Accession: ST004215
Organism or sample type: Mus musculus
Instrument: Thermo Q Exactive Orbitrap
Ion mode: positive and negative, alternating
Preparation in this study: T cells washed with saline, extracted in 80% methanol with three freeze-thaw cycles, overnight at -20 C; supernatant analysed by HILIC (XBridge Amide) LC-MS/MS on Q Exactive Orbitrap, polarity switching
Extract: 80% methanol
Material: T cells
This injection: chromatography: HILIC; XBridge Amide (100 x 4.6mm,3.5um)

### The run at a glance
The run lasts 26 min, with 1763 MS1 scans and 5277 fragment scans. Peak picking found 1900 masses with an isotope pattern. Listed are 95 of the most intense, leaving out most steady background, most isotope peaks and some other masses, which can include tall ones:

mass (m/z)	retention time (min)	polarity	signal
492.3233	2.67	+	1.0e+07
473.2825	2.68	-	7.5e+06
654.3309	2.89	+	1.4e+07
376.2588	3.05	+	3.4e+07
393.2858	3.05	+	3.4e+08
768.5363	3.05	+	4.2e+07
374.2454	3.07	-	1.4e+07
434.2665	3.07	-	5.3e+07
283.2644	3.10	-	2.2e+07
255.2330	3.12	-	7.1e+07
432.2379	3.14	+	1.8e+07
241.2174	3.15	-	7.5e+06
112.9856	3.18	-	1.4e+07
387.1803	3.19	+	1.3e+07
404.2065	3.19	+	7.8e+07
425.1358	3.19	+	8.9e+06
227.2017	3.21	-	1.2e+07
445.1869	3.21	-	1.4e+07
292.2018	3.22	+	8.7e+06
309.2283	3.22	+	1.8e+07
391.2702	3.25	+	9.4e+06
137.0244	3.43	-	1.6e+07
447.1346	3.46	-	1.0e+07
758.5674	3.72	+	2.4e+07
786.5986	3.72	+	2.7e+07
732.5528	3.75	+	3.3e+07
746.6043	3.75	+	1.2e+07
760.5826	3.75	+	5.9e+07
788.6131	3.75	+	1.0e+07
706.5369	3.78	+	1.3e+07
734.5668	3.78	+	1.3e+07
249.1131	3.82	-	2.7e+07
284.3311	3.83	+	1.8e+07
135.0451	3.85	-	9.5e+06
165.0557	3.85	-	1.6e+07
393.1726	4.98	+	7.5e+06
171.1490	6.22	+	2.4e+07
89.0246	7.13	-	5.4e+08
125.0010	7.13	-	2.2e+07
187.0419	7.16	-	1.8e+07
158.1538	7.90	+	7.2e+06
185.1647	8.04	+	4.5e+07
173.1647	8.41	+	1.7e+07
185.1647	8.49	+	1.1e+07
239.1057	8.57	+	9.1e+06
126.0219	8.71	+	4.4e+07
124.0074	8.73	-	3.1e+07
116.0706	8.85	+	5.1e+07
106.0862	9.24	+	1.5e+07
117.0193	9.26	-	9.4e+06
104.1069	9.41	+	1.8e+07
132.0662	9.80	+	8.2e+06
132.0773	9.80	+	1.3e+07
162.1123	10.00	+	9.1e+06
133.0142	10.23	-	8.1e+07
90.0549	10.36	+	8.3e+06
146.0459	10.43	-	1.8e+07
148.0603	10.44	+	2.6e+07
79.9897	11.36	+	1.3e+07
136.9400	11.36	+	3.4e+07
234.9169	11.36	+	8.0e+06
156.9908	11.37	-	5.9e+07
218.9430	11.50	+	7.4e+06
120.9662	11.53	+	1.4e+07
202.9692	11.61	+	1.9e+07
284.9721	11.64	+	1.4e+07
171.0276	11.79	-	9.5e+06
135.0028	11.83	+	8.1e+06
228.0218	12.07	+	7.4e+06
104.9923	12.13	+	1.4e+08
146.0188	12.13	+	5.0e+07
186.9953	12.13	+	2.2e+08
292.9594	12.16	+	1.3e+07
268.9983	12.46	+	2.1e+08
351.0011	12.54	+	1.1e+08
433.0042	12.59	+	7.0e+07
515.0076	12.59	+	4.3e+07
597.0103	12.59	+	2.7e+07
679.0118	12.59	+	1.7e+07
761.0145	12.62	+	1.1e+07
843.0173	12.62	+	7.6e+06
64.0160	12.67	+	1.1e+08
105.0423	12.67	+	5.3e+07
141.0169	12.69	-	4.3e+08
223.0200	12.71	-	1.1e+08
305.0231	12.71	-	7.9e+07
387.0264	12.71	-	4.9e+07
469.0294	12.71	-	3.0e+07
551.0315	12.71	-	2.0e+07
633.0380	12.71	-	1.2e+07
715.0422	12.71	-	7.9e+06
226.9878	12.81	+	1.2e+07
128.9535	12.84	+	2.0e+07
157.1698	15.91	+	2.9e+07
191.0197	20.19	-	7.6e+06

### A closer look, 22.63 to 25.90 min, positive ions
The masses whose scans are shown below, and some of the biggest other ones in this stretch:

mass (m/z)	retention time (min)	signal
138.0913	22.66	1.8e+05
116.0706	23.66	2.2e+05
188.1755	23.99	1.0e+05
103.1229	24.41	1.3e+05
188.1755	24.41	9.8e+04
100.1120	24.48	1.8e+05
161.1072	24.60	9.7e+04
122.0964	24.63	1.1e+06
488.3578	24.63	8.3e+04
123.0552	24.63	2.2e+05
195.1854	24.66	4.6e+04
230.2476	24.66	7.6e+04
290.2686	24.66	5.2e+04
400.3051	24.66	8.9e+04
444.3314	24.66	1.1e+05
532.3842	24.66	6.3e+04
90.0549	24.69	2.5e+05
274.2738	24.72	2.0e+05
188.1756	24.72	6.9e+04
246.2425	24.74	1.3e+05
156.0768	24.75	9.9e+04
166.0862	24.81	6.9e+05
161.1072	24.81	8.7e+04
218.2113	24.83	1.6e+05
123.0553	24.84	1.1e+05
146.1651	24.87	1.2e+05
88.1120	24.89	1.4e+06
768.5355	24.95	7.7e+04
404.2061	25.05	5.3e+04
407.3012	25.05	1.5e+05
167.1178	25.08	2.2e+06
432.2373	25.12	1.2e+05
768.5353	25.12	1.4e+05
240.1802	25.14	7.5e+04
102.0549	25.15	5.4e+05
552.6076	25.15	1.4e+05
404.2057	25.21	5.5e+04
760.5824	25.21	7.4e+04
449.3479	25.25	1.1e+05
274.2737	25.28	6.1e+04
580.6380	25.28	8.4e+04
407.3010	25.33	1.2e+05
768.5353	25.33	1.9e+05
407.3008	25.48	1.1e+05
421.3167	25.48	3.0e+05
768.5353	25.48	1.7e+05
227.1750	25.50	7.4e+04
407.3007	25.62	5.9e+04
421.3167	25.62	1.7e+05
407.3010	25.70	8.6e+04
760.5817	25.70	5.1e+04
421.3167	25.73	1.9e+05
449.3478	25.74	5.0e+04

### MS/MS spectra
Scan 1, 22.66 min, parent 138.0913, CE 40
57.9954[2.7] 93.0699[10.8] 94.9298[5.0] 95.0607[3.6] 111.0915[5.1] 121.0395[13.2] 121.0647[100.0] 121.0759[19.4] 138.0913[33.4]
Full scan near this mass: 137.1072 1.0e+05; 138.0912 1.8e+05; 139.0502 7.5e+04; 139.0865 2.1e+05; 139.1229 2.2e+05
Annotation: Best ion formula, uncertain: C8H12NO+. The call may need more than this one scan.
Assigned peaks: 93.0699 C7H9+; 121.0647 C8H9O+; 138.0913 C8H12NO+ (precursor)

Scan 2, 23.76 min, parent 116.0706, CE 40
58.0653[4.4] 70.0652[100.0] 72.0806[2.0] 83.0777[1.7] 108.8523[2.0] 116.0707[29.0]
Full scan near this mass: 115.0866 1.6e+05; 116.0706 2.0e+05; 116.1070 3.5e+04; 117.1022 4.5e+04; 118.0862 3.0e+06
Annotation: Ion C5H10NO2+, likely [M+H]+ of C5H9NO2; structure open. Likely class: Carboxylic acids and derivatives.
Assigned peaks: 58.0653 C3H8N+; 70.0652 C4H8N+; 116.0707 C5H10NO2+ (precursor)
Structure candidates for C5H9NO2 [M+H]+, most likely first: 36% Proline, O=C(O)C1CCCN1; 64% not listed

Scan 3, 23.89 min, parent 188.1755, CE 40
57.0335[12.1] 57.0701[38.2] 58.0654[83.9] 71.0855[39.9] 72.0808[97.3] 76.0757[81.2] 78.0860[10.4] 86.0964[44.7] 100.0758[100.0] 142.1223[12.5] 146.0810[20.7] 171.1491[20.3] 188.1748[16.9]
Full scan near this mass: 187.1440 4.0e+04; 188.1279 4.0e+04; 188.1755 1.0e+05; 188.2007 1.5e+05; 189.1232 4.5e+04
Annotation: Ion formula C9H22N3O+; adduct and structure open.
Assigned peaks: 57.0335 C3H5O+; 57.0701 C4H9+; 58.0654 C3H8N+; 71.0855 C5H11+; 72.0808 C4H10N+; 76.0757 C3H10NO+; 86.0964 C5H12N+; 100.0758 C5H10NO+; 142.1223 C8H16NO+; 171.1491 C9H19N2O+; 188.1748 C9H22N3O+ (precursor)

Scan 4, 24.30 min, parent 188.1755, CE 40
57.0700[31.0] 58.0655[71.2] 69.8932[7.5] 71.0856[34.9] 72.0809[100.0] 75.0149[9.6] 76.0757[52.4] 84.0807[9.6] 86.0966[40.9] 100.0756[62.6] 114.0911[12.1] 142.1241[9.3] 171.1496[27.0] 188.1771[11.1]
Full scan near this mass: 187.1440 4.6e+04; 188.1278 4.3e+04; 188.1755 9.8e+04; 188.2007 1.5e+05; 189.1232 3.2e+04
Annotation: Likely N1-Acetylspermidine, CC(=O)NCCCNCCCCN or a close isomer (C9H21N3O, [M+H]+). Likely class: Carboximidic acids and derivatives. The spectrum may be mixed.
Assigned peaks: 57.0700 C4H9+; 58.0655 C3H8N+; 71.0856 C5H11+; 72.0809 C4H10N+; 76.0757 C3H10NO+; 84.0807 C5H10N+; 86.0966 C5H12N+; 100.0756 C5H10NO+; 114.0911 C6H12NO+; 171.1496 C9H19N2O+; 188.1771 C9H22N3O+ (precursor)
Structure candidates for C9H21N3O [M+H]+, most likely first: 48% N1-Acetylspermidine, CC(=O)NCCCNCCCCN; 3% N8-Acetylspermidine, CC(=O)NCCCCNCCCN; 49% not listed

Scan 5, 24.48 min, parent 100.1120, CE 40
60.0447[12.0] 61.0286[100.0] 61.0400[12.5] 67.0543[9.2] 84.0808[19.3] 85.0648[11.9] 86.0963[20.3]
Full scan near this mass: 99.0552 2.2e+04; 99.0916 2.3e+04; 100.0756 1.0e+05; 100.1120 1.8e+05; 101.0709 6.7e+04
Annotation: Best ion formula, uncertain: C6H14N+. Much of the strong signal is not assigned to this ion.

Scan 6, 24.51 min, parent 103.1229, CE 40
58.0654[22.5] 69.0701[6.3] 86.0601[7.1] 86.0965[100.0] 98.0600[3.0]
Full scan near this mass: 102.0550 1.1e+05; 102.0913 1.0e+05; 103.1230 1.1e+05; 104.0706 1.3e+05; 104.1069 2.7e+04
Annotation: [M+H]+ of C5H14N2, probably Cadaverine, NCCCCCN. Likely class: Organonitrogen compounds.
Assigned peaks: 58.0654 C3H8N+; 86.0965 C5H12N+
Structure candidates for C5H14N2 [M+H]+, most likely first: 75% Cadaverine, NCCCCCN; 25% not listed

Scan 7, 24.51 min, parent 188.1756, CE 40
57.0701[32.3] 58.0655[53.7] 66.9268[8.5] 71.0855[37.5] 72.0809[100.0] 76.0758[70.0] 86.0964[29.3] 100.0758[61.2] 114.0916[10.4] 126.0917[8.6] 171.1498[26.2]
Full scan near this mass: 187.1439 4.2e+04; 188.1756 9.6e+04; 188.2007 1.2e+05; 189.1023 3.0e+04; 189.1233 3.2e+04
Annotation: Likely N1-Acetylspermidine, CC(=O)NCCCNCCCCN or a close isomer (C9H21N3O, [M+H]+). Likely class: Carboximidic acids and derivatives. The spectrum may be mixed.
Assigned peaks: 57.0701 C4H9+; 58.0655 C3H8N+; 71.0855 C5H11+; 72.0809 C4H10N+; 76.0758 C3H10NO+; 86.0964 C5H12N+; 100.0758 C5H10NO+; 114.0916 C6H12NO+; 171.1498 C9H19N2O+
Structure candidates for C9H21N3O [M+H]+, most likely first: 48% N1-Acetylspermidine, CC(=O)NCCCNCCCCN; 3% N8-Acetylspermidine, CC(=O)NCCCCNCCCN; 49% not listed

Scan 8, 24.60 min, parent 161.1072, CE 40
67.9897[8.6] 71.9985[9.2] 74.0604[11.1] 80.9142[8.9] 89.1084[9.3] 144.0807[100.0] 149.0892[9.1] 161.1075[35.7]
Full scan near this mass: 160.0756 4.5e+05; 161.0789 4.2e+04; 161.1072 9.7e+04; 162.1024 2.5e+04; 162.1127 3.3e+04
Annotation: Mass differences fit NH3 to 144.0807. Low-mass fragments fit 144.0807 C10H10N+. Formula: undetermined. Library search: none. The spectrum may be mixed.

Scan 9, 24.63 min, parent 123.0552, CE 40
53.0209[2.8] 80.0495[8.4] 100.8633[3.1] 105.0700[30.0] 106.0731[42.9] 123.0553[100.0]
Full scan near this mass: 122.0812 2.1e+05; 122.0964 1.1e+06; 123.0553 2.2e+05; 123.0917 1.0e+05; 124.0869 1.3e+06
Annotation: Best ion formula, uncertain: C6H7N2O+. The spectrum may be mixed.

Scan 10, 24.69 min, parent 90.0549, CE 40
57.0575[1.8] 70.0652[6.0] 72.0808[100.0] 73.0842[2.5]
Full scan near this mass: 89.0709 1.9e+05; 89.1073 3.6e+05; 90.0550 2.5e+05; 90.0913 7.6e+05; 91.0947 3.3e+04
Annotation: Ion formula C3H8NO2+; adduct and structure open. Much of the strong signal is not assigned to this ion. The spectrum may be mixed.

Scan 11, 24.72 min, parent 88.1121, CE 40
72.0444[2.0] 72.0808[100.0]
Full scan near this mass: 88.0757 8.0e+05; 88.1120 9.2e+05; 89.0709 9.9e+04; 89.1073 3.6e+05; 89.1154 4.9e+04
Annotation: Ion formula C5H14N+; adduct and structure open. Likely class: Organonitrogen compounds.
Assigned peaks: 72.0808 C4H10N+
Structure candidates for C5H13N [M+H]+, most likely first: 10% N,N-Dimethylisopropylamine, CC(C)N(C)C; 5% N,N-dimethylpropan-1-amine, CCCN(C)C; 85% not listed

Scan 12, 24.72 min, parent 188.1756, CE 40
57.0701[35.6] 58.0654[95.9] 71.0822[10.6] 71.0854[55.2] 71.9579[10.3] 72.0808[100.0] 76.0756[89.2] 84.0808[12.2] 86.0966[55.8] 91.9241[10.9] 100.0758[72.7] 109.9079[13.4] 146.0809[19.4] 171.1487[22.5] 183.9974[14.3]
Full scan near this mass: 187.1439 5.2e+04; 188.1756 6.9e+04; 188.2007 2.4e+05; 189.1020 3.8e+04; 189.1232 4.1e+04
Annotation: Ion formula C9H22N3O+; adduct and structure open.
Assigned peaks: 57.0701 C4H9+; 58.0654 C3H8N+; 71.0854 C5H11+; 72.0808 C4H10N+; 76.0756 C3H10NO+; 84.0808 C5H10N+; 86.0966 C5H12N+; 100.0758 C5H10NO+; 171.1487 C9H19N2O+

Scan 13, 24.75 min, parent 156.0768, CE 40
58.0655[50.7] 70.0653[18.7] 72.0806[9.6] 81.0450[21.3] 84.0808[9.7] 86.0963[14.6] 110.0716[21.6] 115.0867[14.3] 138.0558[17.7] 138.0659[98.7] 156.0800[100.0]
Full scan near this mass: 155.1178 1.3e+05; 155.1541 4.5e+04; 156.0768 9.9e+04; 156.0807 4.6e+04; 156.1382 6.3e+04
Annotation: Mass differences fit H2O to 138.0659. Tentative formulas, best first: C6H10N3O2+ 0.93. If right, neutral C6H9N3O2, [M+H]+. Assuming C6H10N3O2+: assigned product ions: 138.0659 C6H8N3O+, 110.0716 C5H8N3+, 84.0808 C5H10N+, 81.0450 C4H5N2+, 72.0806 C4H10N+, 70.0653 C4H8N+, 58.0655 C3H8N+. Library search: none. The spectrum may be mixed.

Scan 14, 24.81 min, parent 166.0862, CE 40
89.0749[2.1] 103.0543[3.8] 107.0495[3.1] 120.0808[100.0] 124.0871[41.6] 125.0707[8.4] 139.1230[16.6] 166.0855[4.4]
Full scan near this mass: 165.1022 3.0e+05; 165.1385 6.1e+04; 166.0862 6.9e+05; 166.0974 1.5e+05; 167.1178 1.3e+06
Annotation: [M+H]+ of C9H11NO2, probably Phenylalanine, NC(Cc1ccccc1)C(=O)O. Likely class: Carboxylic acids and derivatives.
Assigned peaks: 120.0808 C8H10N+ phenylalanine immonium; 166.0855 C9H12NO2+ (precursor)
Structure candidates for C9H11NO2 [M+H]+, most likely first: 89% Phenylalanine, NC(Cc1ccccc1)C(=O)O; 11% not listed

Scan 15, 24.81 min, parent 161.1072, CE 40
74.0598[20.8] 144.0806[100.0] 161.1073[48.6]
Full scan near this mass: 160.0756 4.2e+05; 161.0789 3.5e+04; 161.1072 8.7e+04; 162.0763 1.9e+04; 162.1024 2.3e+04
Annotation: Ion C10H13N2+, likely [M+H]+ of C10H12N2; structure open.
Assigned peaks: 144.0806 C10H10N+; 161.1073 C10H13N2+ (precursor)
Structure candidates for C10H12N2 [M+H]+, most likely first: 18% Tryptamine, NCCc1c[nH]c2ccccc12; 5% (2-methyl-3H-indol-5-yl)methanamine, CC1=Nc2ccc(CN)cc2C1; 77% not listed

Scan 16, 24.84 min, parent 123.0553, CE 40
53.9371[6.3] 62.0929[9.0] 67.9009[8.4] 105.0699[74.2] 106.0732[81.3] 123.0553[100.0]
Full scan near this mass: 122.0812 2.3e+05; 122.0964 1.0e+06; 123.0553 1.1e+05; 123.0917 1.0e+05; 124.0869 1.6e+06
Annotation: Best ion formula, uncertain: C6H7N2O+. This scan alone may not settle the call. The spectrum may be mixed.

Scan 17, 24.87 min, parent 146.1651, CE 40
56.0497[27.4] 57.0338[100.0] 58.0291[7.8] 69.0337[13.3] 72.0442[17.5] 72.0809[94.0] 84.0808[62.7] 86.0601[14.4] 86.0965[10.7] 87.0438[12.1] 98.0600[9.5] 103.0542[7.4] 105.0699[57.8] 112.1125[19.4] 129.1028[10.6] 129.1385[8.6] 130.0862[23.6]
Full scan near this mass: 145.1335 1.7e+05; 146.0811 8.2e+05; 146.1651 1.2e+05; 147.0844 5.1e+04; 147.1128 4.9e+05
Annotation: Ion formula C7H20N3+; adduct and structure open. The spectrum may be mixed.

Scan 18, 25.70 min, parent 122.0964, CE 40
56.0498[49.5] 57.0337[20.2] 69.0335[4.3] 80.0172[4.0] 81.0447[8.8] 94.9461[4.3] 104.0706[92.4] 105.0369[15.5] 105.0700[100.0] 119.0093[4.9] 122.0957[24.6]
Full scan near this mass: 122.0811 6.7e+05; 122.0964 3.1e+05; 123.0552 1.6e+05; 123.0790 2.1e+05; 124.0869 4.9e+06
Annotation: Ion formula C8H12N+; adduct and structure open.
Assigned peaks: 56.0498 C3H6N+; 105.0700 C8H9+; 122.0957 C8H12N+ (precursor)
Structure candidates for C8H11N [M+H]+, most likely first: 26% Phenethylamine, NCCc1ccccc1; 74% not listed

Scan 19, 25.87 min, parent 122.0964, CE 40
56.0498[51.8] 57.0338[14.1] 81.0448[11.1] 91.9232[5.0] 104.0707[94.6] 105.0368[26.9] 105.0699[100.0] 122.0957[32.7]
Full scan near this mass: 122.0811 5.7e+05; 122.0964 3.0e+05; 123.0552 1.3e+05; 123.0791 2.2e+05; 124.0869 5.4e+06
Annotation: Ion formula C8H12N+; adduct and structure open.
Assigned peaks: 56.0498 C3H6N+; 105.0699 C8H9+; 122.0957 C8H12N+ (precursor)
Structure candidates for C8H11N [M+H]+, most likely first: 25% Phenethylamine, NCCc1ccccc1; 75% not listed

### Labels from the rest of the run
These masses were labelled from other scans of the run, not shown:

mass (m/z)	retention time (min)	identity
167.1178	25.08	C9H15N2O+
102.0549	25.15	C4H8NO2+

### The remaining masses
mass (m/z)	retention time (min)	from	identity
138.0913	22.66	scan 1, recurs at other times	tentatively C8H12NO+ (perhaps background, or a peak's tail)
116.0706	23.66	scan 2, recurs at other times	probably C5H9NO2 [M+H]+ (perhaps background, or a peak's tail)
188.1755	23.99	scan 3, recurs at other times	C9H22N3O+ (perhaps background, or a peak's tail)
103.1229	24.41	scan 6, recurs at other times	likely Cadaverine, C5H14N2 [M+H]+ (perhaps background, or a peak's tail)
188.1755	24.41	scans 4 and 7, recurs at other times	likely N1-Acetylspermidine or an isomer, C9H21N3O [M+H]+ (the spectrum may be mixed) (perhaps background, or a peak's tail)
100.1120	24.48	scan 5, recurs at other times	tentatively C6H14N+ (the spectrum may be mixed) (perhaps background, or a peak's tail)
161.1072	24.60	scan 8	no label
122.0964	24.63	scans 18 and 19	C8H12N+
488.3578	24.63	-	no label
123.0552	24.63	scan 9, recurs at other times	tentatively C6H7N2O+ (the spectrum may be mixed) (perhaps background, or a peak's tail)
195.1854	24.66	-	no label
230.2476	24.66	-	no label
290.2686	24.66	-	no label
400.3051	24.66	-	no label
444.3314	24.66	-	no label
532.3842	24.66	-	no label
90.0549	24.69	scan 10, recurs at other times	probably C3H8NO2+ (the spectrum may be mixed) (perhaps background, or a peak's tail)
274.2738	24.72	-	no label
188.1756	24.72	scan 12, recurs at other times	C9H22N3O+ (perhaps background, or a peak's tail)
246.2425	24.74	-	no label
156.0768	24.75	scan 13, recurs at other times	no label (perhaps background, or a peak's tail)
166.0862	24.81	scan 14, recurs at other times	likely Phenylalanine, C9H11NO2 [M+H]+ (perhaps background, or a peak's tail)
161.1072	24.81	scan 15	probably C10H12N2 [M+H]+
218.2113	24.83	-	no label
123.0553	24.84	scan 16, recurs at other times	tentatively C6H7N2O+ (the spectrum may be mixed) (perhaps background, or a peak's tail)
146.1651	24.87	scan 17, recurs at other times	probably C7H20N3+ (the spectrum may be mixed) (perhaps background, or a peak's tail)
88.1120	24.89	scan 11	C5H14N+
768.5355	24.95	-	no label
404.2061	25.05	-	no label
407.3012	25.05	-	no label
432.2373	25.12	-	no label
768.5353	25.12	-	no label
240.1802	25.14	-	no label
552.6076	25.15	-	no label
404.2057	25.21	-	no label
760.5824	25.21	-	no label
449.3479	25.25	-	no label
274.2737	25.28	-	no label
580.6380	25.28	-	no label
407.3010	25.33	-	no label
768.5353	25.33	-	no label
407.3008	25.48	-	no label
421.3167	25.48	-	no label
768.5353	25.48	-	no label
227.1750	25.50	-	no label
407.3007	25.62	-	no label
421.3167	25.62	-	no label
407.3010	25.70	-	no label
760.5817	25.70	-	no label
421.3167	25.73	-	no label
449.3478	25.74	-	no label